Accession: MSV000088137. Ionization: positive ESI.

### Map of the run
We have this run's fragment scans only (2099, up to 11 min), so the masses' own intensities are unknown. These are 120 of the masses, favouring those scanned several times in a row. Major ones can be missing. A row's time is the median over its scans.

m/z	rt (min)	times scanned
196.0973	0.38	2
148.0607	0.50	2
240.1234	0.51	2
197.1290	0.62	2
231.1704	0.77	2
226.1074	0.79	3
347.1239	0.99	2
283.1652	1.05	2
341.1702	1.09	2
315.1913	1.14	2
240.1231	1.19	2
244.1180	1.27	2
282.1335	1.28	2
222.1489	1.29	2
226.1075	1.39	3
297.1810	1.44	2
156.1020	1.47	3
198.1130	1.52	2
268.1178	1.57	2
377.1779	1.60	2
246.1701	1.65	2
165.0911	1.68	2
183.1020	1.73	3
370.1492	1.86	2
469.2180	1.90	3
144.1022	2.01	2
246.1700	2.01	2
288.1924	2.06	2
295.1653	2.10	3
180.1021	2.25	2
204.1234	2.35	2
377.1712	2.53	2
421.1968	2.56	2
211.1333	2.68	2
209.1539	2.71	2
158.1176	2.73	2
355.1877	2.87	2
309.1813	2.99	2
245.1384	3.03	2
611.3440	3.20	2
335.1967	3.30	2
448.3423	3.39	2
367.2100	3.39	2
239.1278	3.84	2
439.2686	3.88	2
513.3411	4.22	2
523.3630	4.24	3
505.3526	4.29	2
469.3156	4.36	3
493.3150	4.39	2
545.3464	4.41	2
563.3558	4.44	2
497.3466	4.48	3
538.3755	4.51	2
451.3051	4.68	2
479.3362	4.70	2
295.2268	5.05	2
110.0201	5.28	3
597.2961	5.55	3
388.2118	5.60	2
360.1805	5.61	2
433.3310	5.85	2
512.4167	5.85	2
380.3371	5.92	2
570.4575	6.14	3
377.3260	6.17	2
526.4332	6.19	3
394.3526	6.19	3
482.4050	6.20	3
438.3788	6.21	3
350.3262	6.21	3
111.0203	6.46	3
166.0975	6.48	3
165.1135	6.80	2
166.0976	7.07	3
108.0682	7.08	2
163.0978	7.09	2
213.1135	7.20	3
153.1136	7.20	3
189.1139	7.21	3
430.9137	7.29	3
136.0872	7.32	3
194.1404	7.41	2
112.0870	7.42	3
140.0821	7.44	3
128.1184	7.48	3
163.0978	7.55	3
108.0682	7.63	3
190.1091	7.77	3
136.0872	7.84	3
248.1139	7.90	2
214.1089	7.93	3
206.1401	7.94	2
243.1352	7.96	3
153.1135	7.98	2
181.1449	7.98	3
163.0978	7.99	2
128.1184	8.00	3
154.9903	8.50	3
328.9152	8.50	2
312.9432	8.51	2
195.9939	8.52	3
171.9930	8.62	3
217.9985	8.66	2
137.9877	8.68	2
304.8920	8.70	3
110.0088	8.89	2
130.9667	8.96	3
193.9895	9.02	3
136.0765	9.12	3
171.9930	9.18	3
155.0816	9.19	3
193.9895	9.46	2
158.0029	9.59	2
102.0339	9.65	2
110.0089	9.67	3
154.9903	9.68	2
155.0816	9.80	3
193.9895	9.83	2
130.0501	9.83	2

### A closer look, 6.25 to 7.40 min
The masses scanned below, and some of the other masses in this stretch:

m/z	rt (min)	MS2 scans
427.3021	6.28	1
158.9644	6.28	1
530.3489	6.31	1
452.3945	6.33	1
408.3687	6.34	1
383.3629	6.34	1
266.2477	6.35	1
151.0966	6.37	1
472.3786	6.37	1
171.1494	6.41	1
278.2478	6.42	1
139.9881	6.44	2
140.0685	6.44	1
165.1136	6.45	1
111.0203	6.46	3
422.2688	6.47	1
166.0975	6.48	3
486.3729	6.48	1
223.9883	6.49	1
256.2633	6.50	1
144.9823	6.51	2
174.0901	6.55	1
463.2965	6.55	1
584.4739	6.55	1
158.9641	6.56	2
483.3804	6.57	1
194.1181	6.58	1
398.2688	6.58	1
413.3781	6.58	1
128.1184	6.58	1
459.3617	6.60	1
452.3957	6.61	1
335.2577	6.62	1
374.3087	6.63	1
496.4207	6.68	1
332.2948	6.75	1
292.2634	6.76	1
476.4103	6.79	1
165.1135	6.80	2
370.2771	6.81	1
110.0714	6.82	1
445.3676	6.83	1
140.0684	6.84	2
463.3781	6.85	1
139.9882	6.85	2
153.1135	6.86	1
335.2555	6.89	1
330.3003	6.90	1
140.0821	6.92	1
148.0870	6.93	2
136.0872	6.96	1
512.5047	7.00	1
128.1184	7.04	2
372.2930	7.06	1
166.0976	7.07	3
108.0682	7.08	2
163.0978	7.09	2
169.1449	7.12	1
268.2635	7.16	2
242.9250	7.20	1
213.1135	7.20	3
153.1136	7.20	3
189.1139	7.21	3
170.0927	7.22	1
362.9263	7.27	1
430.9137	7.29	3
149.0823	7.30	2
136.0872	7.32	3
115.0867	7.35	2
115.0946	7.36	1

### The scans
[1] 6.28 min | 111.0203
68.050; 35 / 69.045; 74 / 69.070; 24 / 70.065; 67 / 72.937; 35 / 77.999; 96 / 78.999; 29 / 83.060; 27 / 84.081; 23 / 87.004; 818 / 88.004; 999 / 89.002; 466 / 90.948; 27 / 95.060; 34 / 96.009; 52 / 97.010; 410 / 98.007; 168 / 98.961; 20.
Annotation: Formula: undetermined. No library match.

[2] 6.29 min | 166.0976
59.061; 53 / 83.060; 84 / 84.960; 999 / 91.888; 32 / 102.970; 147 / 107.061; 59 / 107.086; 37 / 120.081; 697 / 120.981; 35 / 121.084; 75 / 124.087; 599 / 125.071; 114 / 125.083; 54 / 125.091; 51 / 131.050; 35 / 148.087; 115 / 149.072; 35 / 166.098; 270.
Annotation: Likely formula C8H11N3O ([M+H]+, ion C8H12N3O+).

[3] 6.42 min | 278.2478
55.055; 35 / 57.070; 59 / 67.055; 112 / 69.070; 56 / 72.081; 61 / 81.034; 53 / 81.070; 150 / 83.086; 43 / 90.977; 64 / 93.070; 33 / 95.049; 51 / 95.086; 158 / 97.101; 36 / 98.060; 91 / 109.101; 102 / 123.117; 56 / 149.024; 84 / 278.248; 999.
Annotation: Likely formula C18H31NO ([M+H]+, ion C18H32NO+).
Peak formulas, by exact mass:
- 55.055 = C4H7+
- 57.070 = C4H9+
- 67.055 = C5H7+
- 69.070 = C5H9+
- 72.081 = C4H10N+
- 81.034 = C5H5O+ (loss of C13H27N)
- 81.070 = C6H9+ (loss of C12H23NO)
- 83.086 = C6H11+ (loss of C12H21NO)
- 93.070 = C7H9+ (loss of C11H23NO)
- 95.049 = C6H7O+ (loss of C12H25N)
- 95.086 = C7H11+ (loss of C11H21NO)
- 97.101 = C7H13+ (loss of C11H19NO)
- 98.060 = C5H8NO+ (loss of C13H24)
- 109.101 = C8H13+ (loss of C10H19NO)
- 123.117 = C9H15+ (loss of C9H17NO)
- 278.248 = C18H32NO+ precursor

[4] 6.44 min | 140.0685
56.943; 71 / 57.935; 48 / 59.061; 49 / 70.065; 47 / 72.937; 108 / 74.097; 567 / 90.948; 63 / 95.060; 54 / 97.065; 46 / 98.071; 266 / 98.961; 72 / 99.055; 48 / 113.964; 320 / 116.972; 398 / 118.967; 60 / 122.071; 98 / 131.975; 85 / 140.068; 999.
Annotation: Fragments with one fitting formula: 99.055 C4H7N2O+, 98.071 C4H8N3+, 95.060 C5H7N2+, 70.065 C4H8N+, 59.061 C2H7N2+. Formula: undetermined. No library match.

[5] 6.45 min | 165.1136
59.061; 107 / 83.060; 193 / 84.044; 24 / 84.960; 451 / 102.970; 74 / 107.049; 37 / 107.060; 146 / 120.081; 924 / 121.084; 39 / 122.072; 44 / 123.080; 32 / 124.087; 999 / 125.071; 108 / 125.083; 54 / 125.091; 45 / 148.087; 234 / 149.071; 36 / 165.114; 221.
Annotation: The ion is C8H13N4+.
Peak formulas, by exact mass:
- 59.061 = C2H7N2+ (loss of C6H6N2)
- 83.060 = C4H7N2+ (loss of C4H6N2)
- 107.060 = C6H7N2+ (loss of C2H6N2)
- 122.072 = C6H8N3+ (loss of C2H5N)
- 124.087 = C6H10N3+ (loss of C2H3N)
- 125.083 = C5H9N4+ (loss of C3H4)
- 148.087 = C8H10N3+ (loss of NH3)
- 165.114 = C8H13N4+ precursor

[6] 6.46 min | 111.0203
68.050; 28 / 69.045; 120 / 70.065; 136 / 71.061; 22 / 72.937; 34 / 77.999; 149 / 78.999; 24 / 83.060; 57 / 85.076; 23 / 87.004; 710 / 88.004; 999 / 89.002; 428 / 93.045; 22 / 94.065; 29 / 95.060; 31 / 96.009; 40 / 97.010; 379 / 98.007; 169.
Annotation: Formula: undetermined. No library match.

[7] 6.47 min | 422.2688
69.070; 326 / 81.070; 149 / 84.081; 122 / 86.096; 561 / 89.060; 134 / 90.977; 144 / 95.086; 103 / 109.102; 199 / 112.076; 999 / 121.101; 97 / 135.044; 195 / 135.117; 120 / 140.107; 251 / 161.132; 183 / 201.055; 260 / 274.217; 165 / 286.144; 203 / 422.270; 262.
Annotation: Likely formula C27H35NO3 ([M+H]+, ion C27H36NO3+).
Ranked candidates for C27H35NO3 [M+H]+:
- CC(C)=CCCC1=CCC(C=Cc2ccc3c(c2)OCO3)C(C(=O)N2CCCCC2)C1 (in silico), p=10%
- something else, p=90%
Peak formulas, by exact mass:
- 69.070 = C5H9+
- 81.070 = C6H9+
- 84.081 = C5H10N+
- 86.096 = C5H12N+
- 95.086 = C7H11+
- 109.102 = C8H13+
- 112.076 = C6H10NO+
- 121.101 = C9H13+
- 135.044 = C8H7O2+
- 135.117 = C10H15+
- 140.107 = C8H14NO+
- 161.132 = C12H17+
- 201.055 = C12H9O3+
- 274.217 = C18H28NO+ (loss of C9H8O2)
- 286.144 = C17H20NO3+ (loss of C10H16)
- 422.270 = C27H36NO3+ precursor

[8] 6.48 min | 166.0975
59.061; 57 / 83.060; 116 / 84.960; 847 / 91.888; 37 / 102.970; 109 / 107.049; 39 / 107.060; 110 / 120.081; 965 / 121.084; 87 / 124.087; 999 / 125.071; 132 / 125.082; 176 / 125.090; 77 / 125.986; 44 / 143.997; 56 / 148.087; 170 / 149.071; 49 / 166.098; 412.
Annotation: Likely formula C8H11N3O ([M+H]+, ion C8H12N3O+).

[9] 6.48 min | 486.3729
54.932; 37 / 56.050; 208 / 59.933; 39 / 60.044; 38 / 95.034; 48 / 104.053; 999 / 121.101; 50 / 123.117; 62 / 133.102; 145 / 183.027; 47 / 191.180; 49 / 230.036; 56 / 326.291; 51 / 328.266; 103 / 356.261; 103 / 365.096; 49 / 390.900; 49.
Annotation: Fragments with one fitting formula: 133.102 C10H13+, 123.117 C9H15+, 121.101 C9H13+, 56.050 C3H6N+. Formula: undetermined. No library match.

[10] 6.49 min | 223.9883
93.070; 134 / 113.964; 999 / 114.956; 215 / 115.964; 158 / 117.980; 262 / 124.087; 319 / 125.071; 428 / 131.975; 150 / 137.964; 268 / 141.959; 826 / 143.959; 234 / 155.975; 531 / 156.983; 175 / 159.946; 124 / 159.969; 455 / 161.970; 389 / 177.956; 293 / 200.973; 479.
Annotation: Reads as inorganic or metal-containing ion.

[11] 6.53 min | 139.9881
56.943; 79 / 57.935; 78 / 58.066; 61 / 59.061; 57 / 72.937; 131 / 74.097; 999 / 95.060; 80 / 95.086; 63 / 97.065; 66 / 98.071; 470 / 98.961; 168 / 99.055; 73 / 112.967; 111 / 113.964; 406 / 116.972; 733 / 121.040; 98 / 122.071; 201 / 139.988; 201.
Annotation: Reads as inorganic or metal-containing ion. A better scan would help confirm this.

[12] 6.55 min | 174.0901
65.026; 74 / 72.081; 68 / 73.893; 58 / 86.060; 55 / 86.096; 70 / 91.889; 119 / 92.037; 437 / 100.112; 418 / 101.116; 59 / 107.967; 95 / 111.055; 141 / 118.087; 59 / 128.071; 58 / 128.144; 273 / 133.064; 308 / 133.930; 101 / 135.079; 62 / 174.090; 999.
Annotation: Fragments with one fitting formula: 118.087 C5H12NO2+, 100.112 C6H14N+, 86.096 C5H12N+, 86.060 C4H8NO+, 72.081 C4H10N+. Formula: undetermined. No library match.

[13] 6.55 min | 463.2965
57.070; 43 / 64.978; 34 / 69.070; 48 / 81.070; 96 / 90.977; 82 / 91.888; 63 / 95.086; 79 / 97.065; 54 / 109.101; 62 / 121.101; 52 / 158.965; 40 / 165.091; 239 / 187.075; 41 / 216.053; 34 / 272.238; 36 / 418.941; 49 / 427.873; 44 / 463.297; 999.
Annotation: Best ion formula, uncertain: C29H39N2O3+. This ion alone may not settle the call.
Peak formulas, by exact mass:
- 57.070 = C4H9+
- 69.070 = C5H9+
- 81.070 = C6H9+
- 95.086 = C7H11+
- 97.065 = C6H9O+
- 109.101 = C8H13+
- 121.101 = C9H13+
- 165.091 = C10H13O2+
- 187.075 = C12H11O2+
- 216.053 = C11H8N2O3+•
- 272.238 = C19H30N+ (loss of C10H9NO3)
- 463.297 = C29H39N2O3+ precursor

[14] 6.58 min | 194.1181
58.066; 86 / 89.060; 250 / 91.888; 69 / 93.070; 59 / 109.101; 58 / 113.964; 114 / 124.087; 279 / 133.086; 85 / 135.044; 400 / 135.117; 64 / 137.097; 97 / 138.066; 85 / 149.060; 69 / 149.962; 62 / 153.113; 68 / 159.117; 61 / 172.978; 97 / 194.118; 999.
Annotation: Best ion formula, uncertain: C11H16NO2+.
Peak formulas, by exact mass:
- 58.066 = C3H8N+ (loss of C8H8O2)
- 93.070 = C7H9+ (loss of C4H7NO2)
- 109.101 = C8H13+ (loss of C3H3NO2)
- 135.044 = C8H7O2+ (loss of C3H9N)
- 135.117 = C10H15+ (loss of CHNO2)
- 137.097 = C9H13O+ (loss of C2H3NO)
- 149.060 = C9H9O2+ (loss of C2H7N)
- 194.118 = C11H16NO2+ precursor

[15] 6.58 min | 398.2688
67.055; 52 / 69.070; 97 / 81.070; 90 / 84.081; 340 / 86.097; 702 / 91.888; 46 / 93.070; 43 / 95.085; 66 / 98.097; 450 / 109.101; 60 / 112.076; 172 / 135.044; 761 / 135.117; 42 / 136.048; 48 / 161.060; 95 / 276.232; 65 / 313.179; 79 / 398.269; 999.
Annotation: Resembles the [M+H]+ spectrum of Piperolein B (O=C(CCCCCCC=Cc1ccc2c(c1)OCO2)N1CCCCC1, m/z 344.2220); the precursor differs by +C4H6. Likely C25H35NO3, observed as [M+H]+. The link is tentative.
Peak formulas, by exact mass:
- 67.055 = C5H7+
- 69.070 = C5H9+
- 84.081 = C5H10N+
- 86.097 = C5H12N+
- 95.085 = C7H11+
- 98.097 = C6H12N+
- 112.076 = C6H10NO+
- 135.044 = C8H7O2+
- 161.060 = C10H9O2+
- 276.232 = C18H30NO+ (loss of C7H6O2)
- 313.179 = C20H25O3+ (loss of C5H11N)
- 398.269 = C25H36NO3+ precursor

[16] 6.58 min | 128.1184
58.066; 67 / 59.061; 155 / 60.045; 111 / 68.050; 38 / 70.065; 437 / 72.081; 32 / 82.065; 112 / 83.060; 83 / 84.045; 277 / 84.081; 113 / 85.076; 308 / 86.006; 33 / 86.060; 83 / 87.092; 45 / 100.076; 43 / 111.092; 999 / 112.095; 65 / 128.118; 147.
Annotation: Likely formula C6H13N3 ([M+H]+, ion C6H14N3+).
Peak formulas, by exact mass:
- 58.066 = C3H8N+ (loss of C3H6N2)
- 59.061 = C2H7N2+ (loss of C4H7N)
- 70.065 = C4H8N+ (loss of C2H6N2)
- 82.065 = C5H8N+ (loss of CH6N2)
- 83.060 = C4H7N2+ (loss of C2H7N)
- 84.081 = C5H10N+ (loss of CH4N2)
- 85.076 = C4H9N2+ (loss of C2H5N)
- 87.092 = C4H11N2+ (loss of C2H3N)
- 111.092 = C6H11N2+ (loss of NH3)
- 128.118 = C6H14N3+ precursor

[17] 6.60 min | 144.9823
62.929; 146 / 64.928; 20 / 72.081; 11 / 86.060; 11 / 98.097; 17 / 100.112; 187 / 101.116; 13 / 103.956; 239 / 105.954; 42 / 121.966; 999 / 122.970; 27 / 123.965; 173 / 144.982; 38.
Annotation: Reads as inorganic or metal-containing ion.

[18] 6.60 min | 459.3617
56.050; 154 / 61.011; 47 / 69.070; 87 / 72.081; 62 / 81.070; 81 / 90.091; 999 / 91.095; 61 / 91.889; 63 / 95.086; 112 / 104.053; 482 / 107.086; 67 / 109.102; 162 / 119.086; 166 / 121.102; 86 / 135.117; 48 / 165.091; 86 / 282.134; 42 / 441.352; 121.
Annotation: Precursor loses H2O to 441.352. Ranked ion formulas (unconfirmed): C25H51N2O3S+, score 0.50. Top candidate: [M+H]+ of C25H50N2O3S. Assuming C25H51N2O3S+: assigned product ions: 441.352 C25H49N2O2S+, 165.091 C10H13O2+, 135.117 C10H15+, 121.102 C9H13+, 119.086 C9H11+, 109.102 C8H13+, 107.086 C8H11+, 104.053 C4H10NS+, 95.086 C7H11+, 90.091 C4H12NO+, 81.070 C6H9+, 72.081 C4H10N+, 69.070 C5H9+, 61.011 C2H5S+, 56.050 C3H6N+. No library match.

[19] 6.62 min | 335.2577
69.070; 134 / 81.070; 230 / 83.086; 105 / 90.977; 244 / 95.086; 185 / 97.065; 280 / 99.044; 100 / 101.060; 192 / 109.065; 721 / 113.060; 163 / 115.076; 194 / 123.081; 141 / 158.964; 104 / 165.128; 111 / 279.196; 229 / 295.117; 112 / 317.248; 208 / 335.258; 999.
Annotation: The ion is C21H35O3+.
Peak formulas, by exact mass:
- 69.070 = C5H9+
- 81.070 = C6H9+
- 83.086 = C6H11+
- 95.086 = C7H11+
- 97.065 = C6H9O+
- 99.044 = C5H7O2+
- 101.060 = C5H9O2+
- 109.065 = C7H9O+
- 113.060 = C6H9O2+
- 115.076 = C6H11O2+
- 123.081 = C8H11O+
- 165.128 = C11H17O+ (loss of C10H18O2)
- 279.196 = C17H27O3+ (loss of C4H8)
- 317.248 = C21H33O2+ (loss of H2O)
- 335.258 = C21H35O3+ precursor

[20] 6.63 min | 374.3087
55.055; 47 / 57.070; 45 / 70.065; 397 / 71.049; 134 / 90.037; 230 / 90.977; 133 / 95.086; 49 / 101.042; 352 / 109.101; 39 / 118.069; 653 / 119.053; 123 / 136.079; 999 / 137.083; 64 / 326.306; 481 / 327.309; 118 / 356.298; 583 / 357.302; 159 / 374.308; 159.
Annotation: Precursor loses H2O to 356.298, CH4S to 326.306. Fragments with one fitting formula: 71.049 C4H7O+, 70.065 C4H8N+. Ranked ion formulas (unconfirmed): C21H44NO2S+, score 0.41. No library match.

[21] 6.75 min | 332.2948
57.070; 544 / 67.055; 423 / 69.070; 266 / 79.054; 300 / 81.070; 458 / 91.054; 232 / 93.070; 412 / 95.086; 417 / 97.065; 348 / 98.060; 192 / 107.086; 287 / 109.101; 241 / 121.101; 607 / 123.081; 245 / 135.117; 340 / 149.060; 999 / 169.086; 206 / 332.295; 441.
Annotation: The ion is C22H38NO+.
Peak formulas, by exact mass:
- 57.070 = C4H9+
- 67.055 = C5H7+
- 69.070 = C5H9+
- 79.054 = C6H7+
- 81.070 = C6H9+
- 91.054 = C7H7+
- 93.070 = C7H9+
- 95.086 = C7H11+
- 97.065 = C6H9O+
- 98.060 = C5H8NO+
- 107.086 = C8H11+
- 109.101 = C8H13+
- 121.101 = C9H13+
- 123.081 = C8H11O+
- 135.117 = C10H15+ (loss of C12H23NO)
- 332.295 = C22H38NO+ precursor

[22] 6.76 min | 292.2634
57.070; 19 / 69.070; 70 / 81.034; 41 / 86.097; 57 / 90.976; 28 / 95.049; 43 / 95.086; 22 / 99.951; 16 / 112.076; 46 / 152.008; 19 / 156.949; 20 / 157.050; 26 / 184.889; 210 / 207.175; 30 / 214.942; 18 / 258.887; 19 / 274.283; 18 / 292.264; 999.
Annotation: The ion is C19H34NO+.
Peak formulas, by exact mass:
- 57.070 = C4H9+
- 69.070 = C5H9+
- 81.034 = C5H5O+
- 86.097 = C5H12N+
- 95.049 = C6H7O+ (loss of C13H27N)
- 95.086 = C7H11+ (loss of C12H23NO)
- 112.076 = C6H10NO+ (loss of C13H24)
- 207.175 = C14H23O+ (loss of C5H11N)
- 292.264 = C19H34NO+ precursor

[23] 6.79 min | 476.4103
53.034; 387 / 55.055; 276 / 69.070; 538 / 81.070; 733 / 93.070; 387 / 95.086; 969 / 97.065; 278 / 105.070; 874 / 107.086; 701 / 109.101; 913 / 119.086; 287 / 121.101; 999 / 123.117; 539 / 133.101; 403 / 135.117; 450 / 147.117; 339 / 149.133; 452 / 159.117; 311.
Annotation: Likely formula C30H50O3 ([M+NH4]+, ion C30H54NO3+).
Peak formulas, by exact mass:
- 55.055 = C4H7+
- 69.070 = C5H9+
- 81.070 = C6H9+
- 93.070 = C7H9+
- 95.086 = C7H11+
- 97.065 = C6H9O+
- 105.070 = C8H9+
- 107.086 = C8H11+
- 109.101 = C8H13+
- 119.086 = C9H11+
- 121.101 = C9H13+
- 123.117 = C9H15+
- 133.101 = C10H13+
- 135.117 = C10H15+
- 147.117 = C11H15+
- 149.133 = C11H17+
- 159.117 = C12H15+

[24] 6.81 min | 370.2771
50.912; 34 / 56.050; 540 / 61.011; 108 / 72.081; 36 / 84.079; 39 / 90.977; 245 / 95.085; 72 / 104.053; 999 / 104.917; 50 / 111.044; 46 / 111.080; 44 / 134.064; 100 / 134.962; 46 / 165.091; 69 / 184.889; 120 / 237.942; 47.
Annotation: Ranked ion formulas (unconfirmed): C21H40NO2S+, score 0.56. Top candidate: [M+H]+ of C21H39NO2S. Assuming C21H40NO2S+: assigned ions: 165.091 C10H13O2+, 134.064 C5H12NOS+, 111.080 C7H11O+, 111.044 C6H7O2+, 104.053 C4H10NS+, 95.085 C7H11+, 61.011 C2H5S+, 56.050 C3H6N+. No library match.

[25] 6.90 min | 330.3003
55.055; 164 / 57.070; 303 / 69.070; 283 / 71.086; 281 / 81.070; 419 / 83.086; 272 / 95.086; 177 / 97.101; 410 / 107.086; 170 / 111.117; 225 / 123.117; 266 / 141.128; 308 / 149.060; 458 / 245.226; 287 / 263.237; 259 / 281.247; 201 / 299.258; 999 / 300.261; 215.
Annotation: The ion is C19H40NO3+.
Peak formulas, by exact mass:
- 55.055 = C4H7+
- 57.070 = C4H9+
- 69.070 = C5H9+
- 71.086 = C5H11+
- 81.070 = C6H9+
- 83.086 = C6H11+
- 95.086 = C7H11+
- 97.101 = C7H13+
- 107.086 = C8H11+
- 111.117 = C8H15+
- 123.117 = C9H15+
- 141.128 = C9H17O+ (loss of C10H23NO2)
- 245.226 = C18H29+
- 263.237 = C18H31O+
- 281.247 = C18H33O2+
- 299.258 = C18H35O3+ (loss of CH5N)

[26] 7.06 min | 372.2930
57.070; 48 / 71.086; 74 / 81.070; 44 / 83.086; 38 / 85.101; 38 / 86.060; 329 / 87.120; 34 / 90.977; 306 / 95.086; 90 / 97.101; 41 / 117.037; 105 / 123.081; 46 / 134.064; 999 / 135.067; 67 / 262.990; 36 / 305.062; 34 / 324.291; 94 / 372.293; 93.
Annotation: Fragments with one fitting formula: 95.086 C7H11+, 86.060 C4H8NO+, 71.086 C5H11+. Formula: undetermined. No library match.

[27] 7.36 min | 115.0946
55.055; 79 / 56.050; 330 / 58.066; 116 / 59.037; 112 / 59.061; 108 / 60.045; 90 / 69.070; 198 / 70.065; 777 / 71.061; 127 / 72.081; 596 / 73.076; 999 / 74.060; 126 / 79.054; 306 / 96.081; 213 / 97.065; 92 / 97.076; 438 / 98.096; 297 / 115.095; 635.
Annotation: Likely formula C6H11NO ([M+H]+, ion C6H12NO+). What was isolated is the M+1 isotope of that ion.

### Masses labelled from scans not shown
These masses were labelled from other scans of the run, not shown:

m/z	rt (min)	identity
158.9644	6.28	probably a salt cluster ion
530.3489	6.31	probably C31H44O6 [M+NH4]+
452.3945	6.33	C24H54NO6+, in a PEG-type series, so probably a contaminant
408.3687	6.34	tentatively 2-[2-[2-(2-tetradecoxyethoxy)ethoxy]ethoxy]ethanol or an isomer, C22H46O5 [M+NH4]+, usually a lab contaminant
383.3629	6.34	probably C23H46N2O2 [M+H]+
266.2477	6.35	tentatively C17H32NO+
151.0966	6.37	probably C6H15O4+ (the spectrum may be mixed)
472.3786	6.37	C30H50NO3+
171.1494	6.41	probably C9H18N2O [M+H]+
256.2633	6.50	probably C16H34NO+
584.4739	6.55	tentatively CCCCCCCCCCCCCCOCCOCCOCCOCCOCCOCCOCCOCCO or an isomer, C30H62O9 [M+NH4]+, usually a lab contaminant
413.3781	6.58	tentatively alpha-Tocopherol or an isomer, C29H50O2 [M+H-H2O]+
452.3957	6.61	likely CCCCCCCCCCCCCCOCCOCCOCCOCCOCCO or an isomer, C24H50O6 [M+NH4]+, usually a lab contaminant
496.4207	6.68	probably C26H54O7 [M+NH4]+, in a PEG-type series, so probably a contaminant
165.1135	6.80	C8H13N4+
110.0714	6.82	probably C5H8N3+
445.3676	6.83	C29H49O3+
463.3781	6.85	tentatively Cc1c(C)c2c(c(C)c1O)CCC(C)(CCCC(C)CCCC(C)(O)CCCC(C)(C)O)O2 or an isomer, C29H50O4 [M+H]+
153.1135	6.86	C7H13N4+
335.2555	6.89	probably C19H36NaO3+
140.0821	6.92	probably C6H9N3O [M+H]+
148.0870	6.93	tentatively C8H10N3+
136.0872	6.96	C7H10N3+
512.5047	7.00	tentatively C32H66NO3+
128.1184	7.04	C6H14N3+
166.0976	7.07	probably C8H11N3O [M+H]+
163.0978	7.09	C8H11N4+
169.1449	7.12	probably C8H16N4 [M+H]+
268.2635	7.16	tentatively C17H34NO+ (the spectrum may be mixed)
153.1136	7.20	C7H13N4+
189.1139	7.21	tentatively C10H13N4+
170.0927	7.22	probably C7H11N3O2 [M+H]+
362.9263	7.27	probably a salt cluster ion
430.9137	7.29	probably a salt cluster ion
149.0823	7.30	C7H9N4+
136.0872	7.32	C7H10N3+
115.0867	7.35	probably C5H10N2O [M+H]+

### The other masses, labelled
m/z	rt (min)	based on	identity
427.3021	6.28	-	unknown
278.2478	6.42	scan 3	probably C18H31NO [M+H]+
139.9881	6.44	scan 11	probably an inorganic or metal-containing ion
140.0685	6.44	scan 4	unknown
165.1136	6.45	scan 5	C8H13N4+
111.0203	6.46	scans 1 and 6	unknown
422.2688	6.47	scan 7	probably C27H35NO3 [M+H]+
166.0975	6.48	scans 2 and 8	probably C8H11N3O [M+H]+
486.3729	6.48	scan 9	unknown
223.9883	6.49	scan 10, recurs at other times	probably an inorganic or metal-containing ion (perhaps background, or a peak's tail)
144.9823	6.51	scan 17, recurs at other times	probably an inorganic or metal-containing ion (perhaps background, or a peak's tail)
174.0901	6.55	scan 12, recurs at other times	unknown (perhaps background, or a peak's tail)
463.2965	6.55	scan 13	tentatively C29H39N2O3+
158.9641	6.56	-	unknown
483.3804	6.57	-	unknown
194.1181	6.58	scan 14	tentatively C11H16NO2+
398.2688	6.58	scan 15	probably C25H35NO3 [M+H]+
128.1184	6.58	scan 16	probably C6H13N3 [M+H]+
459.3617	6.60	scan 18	unknown
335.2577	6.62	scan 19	C21H35O3+
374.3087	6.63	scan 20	unknown
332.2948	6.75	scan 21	C22H38NO+
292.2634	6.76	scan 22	C19H34NO+
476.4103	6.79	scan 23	probably C30H50O3 [M+NH4]+
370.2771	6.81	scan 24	unknown
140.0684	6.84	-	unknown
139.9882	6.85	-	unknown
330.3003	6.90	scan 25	C19H40NO3+
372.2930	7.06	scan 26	unknown
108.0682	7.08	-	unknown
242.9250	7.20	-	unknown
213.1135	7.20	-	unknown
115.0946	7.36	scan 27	perhaps an isotope peak of C6H12NO+